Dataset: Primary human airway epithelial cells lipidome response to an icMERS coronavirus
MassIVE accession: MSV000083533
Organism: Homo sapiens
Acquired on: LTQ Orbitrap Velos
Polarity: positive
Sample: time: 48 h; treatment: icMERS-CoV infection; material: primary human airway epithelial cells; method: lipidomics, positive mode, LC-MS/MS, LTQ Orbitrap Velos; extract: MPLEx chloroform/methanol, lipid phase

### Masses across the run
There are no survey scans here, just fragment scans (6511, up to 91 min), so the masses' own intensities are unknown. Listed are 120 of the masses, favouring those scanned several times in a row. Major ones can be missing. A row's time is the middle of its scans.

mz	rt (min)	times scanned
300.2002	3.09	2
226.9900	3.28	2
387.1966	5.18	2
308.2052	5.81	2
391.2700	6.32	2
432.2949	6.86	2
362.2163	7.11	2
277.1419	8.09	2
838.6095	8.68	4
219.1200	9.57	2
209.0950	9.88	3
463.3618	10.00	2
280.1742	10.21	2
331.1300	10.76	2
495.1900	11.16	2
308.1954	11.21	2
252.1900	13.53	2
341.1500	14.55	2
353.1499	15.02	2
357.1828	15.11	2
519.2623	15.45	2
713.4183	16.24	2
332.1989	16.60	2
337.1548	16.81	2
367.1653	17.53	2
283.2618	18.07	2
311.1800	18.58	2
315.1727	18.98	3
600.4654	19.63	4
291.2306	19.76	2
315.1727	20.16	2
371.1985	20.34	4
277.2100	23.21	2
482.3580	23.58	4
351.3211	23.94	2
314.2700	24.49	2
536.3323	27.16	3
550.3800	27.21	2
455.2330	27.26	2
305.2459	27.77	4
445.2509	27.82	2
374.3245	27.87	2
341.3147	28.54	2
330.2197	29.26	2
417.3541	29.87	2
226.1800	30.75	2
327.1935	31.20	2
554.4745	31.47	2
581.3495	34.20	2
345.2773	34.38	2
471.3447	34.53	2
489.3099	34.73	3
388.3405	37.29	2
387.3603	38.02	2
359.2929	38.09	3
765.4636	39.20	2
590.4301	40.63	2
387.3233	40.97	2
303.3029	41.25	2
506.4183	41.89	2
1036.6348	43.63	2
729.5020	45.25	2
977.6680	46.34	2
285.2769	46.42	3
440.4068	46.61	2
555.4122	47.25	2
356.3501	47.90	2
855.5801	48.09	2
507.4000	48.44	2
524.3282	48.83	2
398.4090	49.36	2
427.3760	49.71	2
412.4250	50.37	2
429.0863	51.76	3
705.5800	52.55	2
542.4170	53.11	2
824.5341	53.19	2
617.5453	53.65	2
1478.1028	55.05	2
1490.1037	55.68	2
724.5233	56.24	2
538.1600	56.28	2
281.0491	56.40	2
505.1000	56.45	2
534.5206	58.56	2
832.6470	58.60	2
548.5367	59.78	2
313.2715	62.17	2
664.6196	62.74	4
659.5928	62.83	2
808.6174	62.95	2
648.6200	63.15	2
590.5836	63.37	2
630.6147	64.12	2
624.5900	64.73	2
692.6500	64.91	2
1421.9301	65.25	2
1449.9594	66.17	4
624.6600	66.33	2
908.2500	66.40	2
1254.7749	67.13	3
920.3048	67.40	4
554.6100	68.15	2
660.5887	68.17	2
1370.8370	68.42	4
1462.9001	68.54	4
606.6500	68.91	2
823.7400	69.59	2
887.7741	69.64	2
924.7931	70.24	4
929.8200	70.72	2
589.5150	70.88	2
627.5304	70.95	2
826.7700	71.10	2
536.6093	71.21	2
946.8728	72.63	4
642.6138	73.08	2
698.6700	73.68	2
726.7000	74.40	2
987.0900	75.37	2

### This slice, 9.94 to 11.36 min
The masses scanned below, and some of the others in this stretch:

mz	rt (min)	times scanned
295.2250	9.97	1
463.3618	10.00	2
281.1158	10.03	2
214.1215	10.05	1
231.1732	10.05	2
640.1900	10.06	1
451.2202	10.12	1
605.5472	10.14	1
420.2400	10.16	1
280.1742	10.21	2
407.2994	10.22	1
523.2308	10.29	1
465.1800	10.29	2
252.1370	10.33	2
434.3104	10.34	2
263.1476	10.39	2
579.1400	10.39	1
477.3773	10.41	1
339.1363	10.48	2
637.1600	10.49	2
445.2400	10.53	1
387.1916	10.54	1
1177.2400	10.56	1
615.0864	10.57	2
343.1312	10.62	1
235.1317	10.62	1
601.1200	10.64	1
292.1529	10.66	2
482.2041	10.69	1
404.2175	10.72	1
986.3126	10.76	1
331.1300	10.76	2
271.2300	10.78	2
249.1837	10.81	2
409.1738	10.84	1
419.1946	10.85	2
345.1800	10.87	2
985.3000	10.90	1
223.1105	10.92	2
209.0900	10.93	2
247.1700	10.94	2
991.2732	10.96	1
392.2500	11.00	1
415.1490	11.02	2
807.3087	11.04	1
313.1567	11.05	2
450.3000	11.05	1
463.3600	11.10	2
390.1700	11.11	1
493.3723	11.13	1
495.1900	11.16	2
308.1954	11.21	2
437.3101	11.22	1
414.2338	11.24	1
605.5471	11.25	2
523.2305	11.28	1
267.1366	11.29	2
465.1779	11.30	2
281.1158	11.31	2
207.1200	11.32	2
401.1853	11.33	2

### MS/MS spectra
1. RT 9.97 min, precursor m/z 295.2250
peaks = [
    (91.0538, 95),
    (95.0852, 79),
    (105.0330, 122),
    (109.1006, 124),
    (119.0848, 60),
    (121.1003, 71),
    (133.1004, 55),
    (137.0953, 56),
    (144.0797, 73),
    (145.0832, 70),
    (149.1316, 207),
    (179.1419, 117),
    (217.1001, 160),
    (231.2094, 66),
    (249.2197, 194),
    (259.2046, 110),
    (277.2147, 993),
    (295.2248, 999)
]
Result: Composition C18H31O3+; not identified further.
Assigned peaks: 91.0538 = C7H7+; 95.0852 = C7H11+; 105.0330 = C7H5O+; 109.1006 = C8H13+; 119.0848 = C9H11+; 121.1003 = C9H13+; 133.1004 = C10H13+; 137.0953 = C9H13O+; 149.1316 = C11H17+; 179.1419 = C12H19O+; 231.2094 = C17H27+; 249.2197 = C17H29O+; 259.2046 = C18H27O+; 277.2147 = C18H29O2+; 295.2248 = C18H31O3+ precursor

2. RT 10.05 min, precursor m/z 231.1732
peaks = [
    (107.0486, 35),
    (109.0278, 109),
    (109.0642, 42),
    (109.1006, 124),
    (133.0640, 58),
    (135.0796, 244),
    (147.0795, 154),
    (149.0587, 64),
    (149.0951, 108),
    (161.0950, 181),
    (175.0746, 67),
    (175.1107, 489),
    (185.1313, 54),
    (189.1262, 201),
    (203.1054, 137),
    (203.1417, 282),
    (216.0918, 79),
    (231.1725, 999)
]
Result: Composition C16H23O+; not identified further.
Assigned peaks: 107.0486 = C7H7O+; 109.0642 = C7H9O+; 109.1006 = C8H13+; 133.0640 = C9H9O+; 135.0796 = C9H11O+; 147.0795 = C10H11O+; 149.0951 = C10H13O+; 161.0950 = C11H13O+; 175.1107 = C12H15O+; 185.1313 = C14H17+; 189.1262 = C13H17O+; 203.1417 = C14H19O+; 231.1725 = C16H23O+ precursor

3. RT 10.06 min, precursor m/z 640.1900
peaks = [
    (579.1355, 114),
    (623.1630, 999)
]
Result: Precursor loses NH3 to 623.1630.

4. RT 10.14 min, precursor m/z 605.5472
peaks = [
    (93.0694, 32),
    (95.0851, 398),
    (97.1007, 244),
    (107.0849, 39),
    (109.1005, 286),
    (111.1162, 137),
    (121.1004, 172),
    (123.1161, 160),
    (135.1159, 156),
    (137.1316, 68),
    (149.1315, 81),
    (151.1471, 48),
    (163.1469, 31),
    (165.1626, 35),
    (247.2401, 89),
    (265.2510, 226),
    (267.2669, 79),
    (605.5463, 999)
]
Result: C39H73O4+; most likely C39H74O5 as [M+H-H2O]+. No structure assigned. Class: Glycerolipids.
Assigned peaks: 93.0694 = C7H9+; 95.0851 = C7H11+; 97.1007 = C7H13+; 107.0849 = C8H11+; 109.1005 = C8H13+; 111.1162 = C8H15+; 121.1004 = C9H13+; 123.1161 = C9H15+; 135.1159 = C10H15+; 137.1316 = C10H17+; 149.1315 = C11H17+; 151.1471 = C11H19+; 163.1469 = C12H19+; 165.1626 = C12H21+; 247.2401 = C18H31+; 265.2510 = C18H33O+; 267.2669 = C18H35O+; 605.5463 = C39H73O4+ precursor

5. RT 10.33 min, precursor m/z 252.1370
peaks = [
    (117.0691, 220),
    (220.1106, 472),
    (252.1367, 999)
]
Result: Composition C17H18NO+; not identified further.
Assigned peaks: 117.0691 = C9H9+; 220.1106 = C16H14N+; 252.1367 = C17H18NO+ precursor

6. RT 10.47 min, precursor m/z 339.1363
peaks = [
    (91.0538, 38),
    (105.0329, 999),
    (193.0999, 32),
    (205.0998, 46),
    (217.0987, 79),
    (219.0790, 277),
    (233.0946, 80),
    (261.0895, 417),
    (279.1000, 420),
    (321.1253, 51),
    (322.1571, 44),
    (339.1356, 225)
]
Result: Composition C24H19O2+; not identified further.
Assigned peaks: 105.0329 = C7H5O+; 205.0998 = C16H13+; 217.0987 = C17H13+; 219.0790 = C16H11O+; 233.0946 = C17H13O+; 261.0895 = C18H13O2+; 321.1253 = C24H17O+; 339.1356 = C24H19O2+ precursor

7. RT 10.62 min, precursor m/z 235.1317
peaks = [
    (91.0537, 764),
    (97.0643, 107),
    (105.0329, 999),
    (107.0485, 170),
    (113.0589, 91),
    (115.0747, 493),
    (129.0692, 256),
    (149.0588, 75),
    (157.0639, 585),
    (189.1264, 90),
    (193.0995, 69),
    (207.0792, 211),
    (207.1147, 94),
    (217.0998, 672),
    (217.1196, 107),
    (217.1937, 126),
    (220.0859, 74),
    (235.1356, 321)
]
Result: C14H19O3+; most likely C14H18O3 as [M+H]+. No structure assigned.
Assigned peaks: 91.0537 = C7H7+; 97.0643 = C6H9O+; 105.0329 = C7H5O+; 107.0485 = C7H7O+; 113.0589 = C6H9O2+; 115.0747 = C6H11O2+; 129.0692 = C10H9+; 149.0588 = C9H9O2+; 157.0639 = C11H9O+; 189.1264 = C13H17O+
Chance of each structure for C14H18O3 [M+H]+: O=C(O)C(O)(c1ccccc1)C1CCCCC1, p=0.13; not listed, p=0.87

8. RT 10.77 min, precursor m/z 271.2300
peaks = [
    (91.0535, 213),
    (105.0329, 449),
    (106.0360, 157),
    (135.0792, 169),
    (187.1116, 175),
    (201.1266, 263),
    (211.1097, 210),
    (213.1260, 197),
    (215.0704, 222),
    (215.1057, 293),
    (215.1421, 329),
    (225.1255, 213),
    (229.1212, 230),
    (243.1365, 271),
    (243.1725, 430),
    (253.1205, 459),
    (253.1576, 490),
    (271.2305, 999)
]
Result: Not annotated.

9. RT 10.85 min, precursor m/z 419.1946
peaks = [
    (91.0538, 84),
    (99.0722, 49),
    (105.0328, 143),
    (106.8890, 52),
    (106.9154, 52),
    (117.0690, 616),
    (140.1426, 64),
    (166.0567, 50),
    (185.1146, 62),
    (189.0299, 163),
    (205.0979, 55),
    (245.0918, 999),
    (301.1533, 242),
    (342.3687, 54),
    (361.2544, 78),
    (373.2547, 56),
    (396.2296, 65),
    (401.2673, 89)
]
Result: Low-mass fragments fit 140.1426 C9H18N+, 117.0690 C9H9+, 91.0538 C7H7+.

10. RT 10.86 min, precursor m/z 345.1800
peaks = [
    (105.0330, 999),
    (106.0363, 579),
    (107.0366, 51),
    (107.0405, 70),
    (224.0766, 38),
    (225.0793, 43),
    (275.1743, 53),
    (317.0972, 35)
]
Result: Tentative formulas, best first: C19H25N2O4+, score 0.23.

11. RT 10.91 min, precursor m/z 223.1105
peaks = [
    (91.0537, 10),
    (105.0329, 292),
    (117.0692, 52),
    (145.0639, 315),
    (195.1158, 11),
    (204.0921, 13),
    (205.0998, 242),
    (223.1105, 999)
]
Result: C16H15O+; most likely C16H14O as [M+H]+. No structure assigned.
Assigned peaks: 105.0329 = C7H5O+; 117.0692 = C9H9+; 145.0639 = C10H9O+; 205.0998 = C16H13+; 223.1105 = C16H15O+ precursor
Chance of each structure for C16H14O [M+H]+: Dypnone, CC(=CC(=O)c1ccccc1)c1ccccc1, p=0.14; 2-methyl-1,3-diphenylprop-2-en-1-one, CC(=Cc1ccccc1)C(=O)c1ccccc1, p=0.04; not listed, p=0.82

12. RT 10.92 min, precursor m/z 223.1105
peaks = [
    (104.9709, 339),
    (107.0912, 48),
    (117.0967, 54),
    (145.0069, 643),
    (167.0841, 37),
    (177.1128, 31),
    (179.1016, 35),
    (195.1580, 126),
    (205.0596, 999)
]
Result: Composition C16H15O+; not identified further. A better scan would help confirm this. Much of the strong signal is not assigned to this ion.

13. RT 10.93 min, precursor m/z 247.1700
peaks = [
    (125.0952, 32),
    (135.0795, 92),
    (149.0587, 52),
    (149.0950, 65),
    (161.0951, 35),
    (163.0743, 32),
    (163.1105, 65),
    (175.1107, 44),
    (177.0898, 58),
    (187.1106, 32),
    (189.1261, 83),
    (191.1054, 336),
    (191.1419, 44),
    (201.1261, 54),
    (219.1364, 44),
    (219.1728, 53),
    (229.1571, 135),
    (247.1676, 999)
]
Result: C16H23O2+; most likely C16H22O2 as [M+H]+. No structure assigned.
Assigned peaks: 125.0952 = C8H13O+; 135.0795 = C9H11O+; 149.0587 = C9H9O2+; 149.0950 = C10H13O+; 161.0951 = C11H13O+; 163.0743 = C10H11O2+; 163.1105 = C11H15O+; 175.1107 = C12H15O+; 177.0898 = C11H13O2+; 187.1106 = C13H15O+; 189.1261 = C13H17O+; 191.1054 = C12H15O2+; 191.1419 = C13H19O+; 201.1261 = C14H17O+; 219.1364 = C14H19O2+; 219.1728 = C15H23O+; 229.1571 = C16H21O+; 247.1676 = C16H23O2+ precursor

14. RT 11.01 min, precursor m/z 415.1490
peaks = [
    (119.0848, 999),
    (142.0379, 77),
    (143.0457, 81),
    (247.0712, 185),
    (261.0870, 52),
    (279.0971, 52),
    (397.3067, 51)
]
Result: Tentative formulas, best first: C19H28O8P+, score 0.70; C24H24NaO5+, score 0.26. Top candidate: [M+H]+ of C19H27O8P. If C19H28O8P+: peaks explained: 279.0971 C11H20O6P+, 261.0870 C11H18O5P+, 247.0712 C10H16O5P+, 143.0457 C3H12O4P+, 119.0848 C9H11+.

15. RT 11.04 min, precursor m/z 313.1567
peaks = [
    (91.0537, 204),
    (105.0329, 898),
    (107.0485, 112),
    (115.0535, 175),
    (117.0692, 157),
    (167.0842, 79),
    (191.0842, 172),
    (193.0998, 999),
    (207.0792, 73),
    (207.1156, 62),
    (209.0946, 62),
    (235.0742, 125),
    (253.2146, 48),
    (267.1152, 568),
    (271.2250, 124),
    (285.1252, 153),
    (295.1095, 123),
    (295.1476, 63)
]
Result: Composition C23H21O+; not identified further.
Assigned peaks: 91.0537 = C7H7+; 105.0329 = C7H5O+; 107.0485 = C7H7O+; 115.0535 = C9H7+; 117.0692 = C9H9+; 167.0842 = C13H11+; 191.0842 = C15H11+; 193.0998 = C15H13+; 207.0792 = C15H11O+; 207.1156 = C16H15+; 209.0946 = C15H13O+; 267.1152 = C21H15+; 285.1252 = C21H17O+; 295.1476 = C23H19+

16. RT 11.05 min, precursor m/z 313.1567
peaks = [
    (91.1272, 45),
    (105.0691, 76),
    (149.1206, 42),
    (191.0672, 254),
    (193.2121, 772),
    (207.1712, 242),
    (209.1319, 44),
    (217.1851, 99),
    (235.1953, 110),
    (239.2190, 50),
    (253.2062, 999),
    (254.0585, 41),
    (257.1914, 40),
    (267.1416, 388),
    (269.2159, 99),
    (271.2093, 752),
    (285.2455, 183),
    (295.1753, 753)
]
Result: Composition C23H21O+; not identified further. A better scan would help confirm this. Much of the strong signal is not assigned to this ion.

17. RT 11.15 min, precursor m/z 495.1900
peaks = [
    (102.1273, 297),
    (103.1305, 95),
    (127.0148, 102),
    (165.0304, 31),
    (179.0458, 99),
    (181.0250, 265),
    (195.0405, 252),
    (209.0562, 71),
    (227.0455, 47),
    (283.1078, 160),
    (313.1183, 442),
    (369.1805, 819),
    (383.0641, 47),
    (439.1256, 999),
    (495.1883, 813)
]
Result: Precursor loses C4H8 to 439.1256. Low-mass fragments fit 102.1273 C6H16N+.

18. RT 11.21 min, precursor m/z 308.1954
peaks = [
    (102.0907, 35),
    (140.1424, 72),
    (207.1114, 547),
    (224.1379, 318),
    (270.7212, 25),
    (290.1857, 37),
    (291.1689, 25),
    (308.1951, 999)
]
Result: Composition C16H26N3O3+; not identified further.
Assigned peaks: 102.0907 = C5H12NO+; 140.1424 = C9H18N+; 207.1114 = C11H15N2O2+; 224.1379 = C11H18N3O2+; 290.1857 = C16H24N3O2+; 291.1689 = C16H23N2O3+; 308.1951 = C16H26N3O3+ precursor

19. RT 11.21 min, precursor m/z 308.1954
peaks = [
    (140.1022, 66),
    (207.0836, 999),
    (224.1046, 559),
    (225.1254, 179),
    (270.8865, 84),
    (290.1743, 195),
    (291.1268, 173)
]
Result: Composition C16H26N3O3+; not identified further. A better scan would help confirm this. Much of the strong signal is not assigned to this ion.

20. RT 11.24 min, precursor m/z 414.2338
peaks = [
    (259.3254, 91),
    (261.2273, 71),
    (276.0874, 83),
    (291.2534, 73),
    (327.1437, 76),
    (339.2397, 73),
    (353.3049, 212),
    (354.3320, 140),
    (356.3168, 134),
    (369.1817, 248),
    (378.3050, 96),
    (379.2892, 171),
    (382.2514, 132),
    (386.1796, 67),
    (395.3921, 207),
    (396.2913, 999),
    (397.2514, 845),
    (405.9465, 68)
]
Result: Ion formula probably C21H33N3NaO4+. Another ion of the same compound would help confirm this.

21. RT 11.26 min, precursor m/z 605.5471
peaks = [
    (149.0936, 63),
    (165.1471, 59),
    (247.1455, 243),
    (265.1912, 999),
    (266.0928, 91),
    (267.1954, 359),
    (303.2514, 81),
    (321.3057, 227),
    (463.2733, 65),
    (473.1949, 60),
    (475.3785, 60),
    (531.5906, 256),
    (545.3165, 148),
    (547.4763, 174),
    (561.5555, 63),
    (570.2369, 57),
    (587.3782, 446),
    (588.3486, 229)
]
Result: Composition C39H73O4+; not identified further. A better scan would help confirm this.

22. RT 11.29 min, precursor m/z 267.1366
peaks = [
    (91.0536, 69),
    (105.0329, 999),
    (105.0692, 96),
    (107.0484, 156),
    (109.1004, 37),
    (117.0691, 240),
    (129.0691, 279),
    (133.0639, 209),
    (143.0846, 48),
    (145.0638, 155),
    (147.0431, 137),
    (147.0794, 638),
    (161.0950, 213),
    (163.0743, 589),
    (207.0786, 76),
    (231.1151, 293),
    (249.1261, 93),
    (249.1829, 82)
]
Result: Composition C18H19O2+; not identified further.
Assigned peaks: 91.0536 = C7H7+; 105.0329 = C7H5O+; 105.0692 = C8H9+; 107.0484 = C7H7O+; 117.0691 = C9H9+; 129.0691 = C10H9+; 133.0639 = C9H9O+; 143.0846 = C11H11+; 145.0638 = C10H9O+; 147.0431 = C9H7O2+; 147.0794 = C10H11O+; 161.0950 = C11H13O+; 163.0743 = C10H11O2+; 207.0786 = C15H11O+; 231.1151 = C18H15+; 249.1261 = C18H17O+

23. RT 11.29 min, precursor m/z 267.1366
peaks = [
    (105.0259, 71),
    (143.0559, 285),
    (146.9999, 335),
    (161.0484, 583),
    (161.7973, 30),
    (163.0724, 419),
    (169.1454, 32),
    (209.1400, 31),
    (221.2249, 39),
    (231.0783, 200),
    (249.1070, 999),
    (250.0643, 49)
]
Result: Composition C18H19O2+; not identified further. A better scan would help confirm this. Much of the strong signal is not assigned to this ion.

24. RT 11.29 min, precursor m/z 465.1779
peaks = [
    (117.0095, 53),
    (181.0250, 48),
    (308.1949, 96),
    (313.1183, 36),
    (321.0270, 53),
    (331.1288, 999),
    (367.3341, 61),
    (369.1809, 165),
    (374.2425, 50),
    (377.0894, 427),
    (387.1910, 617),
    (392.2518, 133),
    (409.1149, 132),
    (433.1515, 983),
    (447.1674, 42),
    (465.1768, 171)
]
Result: Precursor loses CH4O to 433.1515, C4H8 to 409.1149.

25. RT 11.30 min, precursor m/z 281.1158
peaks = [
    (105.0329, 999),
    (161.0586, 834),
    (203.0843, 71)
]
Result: Composition C18H17O3+; not identified further.
Assigned peaks: 105.0329 = C7H5O+; 161.0586 = C10H9O2+; 203.0843 = C16H11+

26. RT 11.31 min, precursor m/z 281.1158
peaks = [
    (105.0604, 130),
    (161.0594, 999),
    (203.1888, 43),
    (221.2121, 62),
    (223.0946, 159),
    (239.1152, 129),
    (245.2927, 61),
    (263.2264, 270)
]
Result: Ion formula probably C18H17O3+.
Assigned peaks: 161.0594 = C10H9O2+
Chance of each structure for C18H16O3 [M+H]+: 1-(2-hydroxyphenyl)-5-(2-methoxyphenyl)penta-1,4-dien-3-one, COc1ccccc1C=CC(=O)C=Cc1ccccc1O, p=0.13; 1-hydroxy-5-(4-methoxyphenyl)-1-phenylpenta-1,4-dien-3-one, COc1ccc(C=CC(=O)C=C(O)c2ccccc2)cc1, p=0.03; not listed, p=0.84

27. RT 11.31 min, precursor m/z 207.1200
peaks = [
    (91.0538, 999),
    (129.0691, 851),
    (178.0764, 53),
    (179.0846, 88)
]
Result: Low-mass fragments fit 91.0538 C7H7+. Tentative formulas, best first: C13H19S+, score 0.20.

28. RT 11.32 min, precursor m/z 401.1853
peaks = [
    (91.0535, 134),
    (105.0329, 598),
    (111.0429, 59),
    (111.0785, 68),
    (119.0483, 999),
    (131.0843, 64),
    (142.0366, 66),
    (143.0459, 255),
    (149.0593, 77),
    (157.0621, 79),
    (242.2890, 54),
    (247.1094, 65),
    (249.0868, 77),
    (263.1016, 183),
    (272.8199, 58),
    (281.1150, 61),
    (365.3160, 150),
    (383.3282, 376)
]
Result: Low-mass fragments fit 131.0843 C10H11+, 91.0535 C7H7+.

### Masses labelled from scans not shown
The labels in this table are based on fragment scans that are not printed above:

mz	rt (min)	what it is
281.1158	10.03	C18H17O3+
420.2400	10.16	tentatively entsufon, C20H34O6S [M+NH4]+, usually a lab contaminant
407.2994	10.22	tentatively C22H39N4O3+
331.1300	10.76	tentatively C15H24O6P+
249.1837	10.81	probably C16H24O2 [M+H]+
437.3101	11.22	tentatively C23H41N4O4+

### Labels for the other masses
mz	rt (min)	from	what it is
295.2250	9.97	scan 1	C18H31O3+
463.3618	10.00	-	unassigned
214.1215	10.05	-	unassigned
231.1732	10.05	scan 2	C16H23O+
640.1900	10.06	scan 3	unassigned
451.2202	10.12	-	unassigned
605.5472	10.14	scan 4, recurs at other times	probably C39H74O5 [M+H-H2O]+ (perhaps background, or a peak's tail)
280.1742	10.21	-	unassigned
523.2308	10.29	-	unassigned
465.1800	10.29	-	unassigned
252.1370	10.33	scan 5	C17H18NO+
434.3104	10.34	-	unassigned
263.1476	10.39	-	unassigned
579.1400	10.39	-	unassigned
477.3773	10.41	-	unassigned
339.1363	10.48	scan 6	C24H19O2+
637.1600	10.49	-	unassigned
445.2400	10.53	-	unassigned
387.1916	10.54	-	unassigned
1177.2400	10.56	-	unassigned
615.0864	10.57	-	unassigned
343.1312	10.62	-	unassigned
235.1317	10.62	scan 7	probably C14H18O3 [M+H]+
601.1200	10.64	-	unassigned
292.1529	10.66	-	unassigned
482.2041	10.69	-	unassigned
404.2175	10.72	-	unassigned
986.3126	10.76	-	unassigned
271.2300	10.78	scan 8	unassigned
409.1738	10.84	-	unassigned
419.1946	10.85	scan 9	unassigned
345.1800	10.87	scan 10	unassigned
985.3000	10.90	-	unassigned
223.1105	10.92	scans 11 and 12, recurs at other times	probably C16H14O [M+H]+ (perhaps background, or a peak's tail)
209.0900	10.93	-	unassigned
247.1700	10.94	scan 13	probably C16H22O2 [M+H]+
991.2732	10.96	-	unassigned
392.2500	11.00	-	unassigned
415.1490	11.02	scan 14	unassigned
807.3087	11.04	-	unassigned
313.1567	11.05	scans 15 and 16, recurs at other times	C23H21O+ (perhaps background, or a peak's tail)
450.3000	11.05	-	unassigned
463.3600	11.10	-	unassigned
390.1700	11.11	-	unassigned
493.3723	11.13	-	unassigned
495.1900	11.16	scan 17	unassigned
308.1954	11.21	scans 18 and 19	C16H26N3O3+
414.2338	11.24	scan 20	tentatively C21H33N3NaO4+
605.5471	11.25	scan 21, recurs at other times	probably C39H73O4+ (perhaps background, or a peak's tail)
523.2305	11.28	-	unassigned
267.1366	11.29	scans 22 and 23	C18H19O2+
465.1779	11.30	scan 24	unassigned
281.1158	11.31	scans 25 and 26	C18H17O3+
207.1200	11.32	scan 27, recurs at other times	unassigned (perhaps background, or a peak's tail)
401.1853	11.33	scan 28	unassigned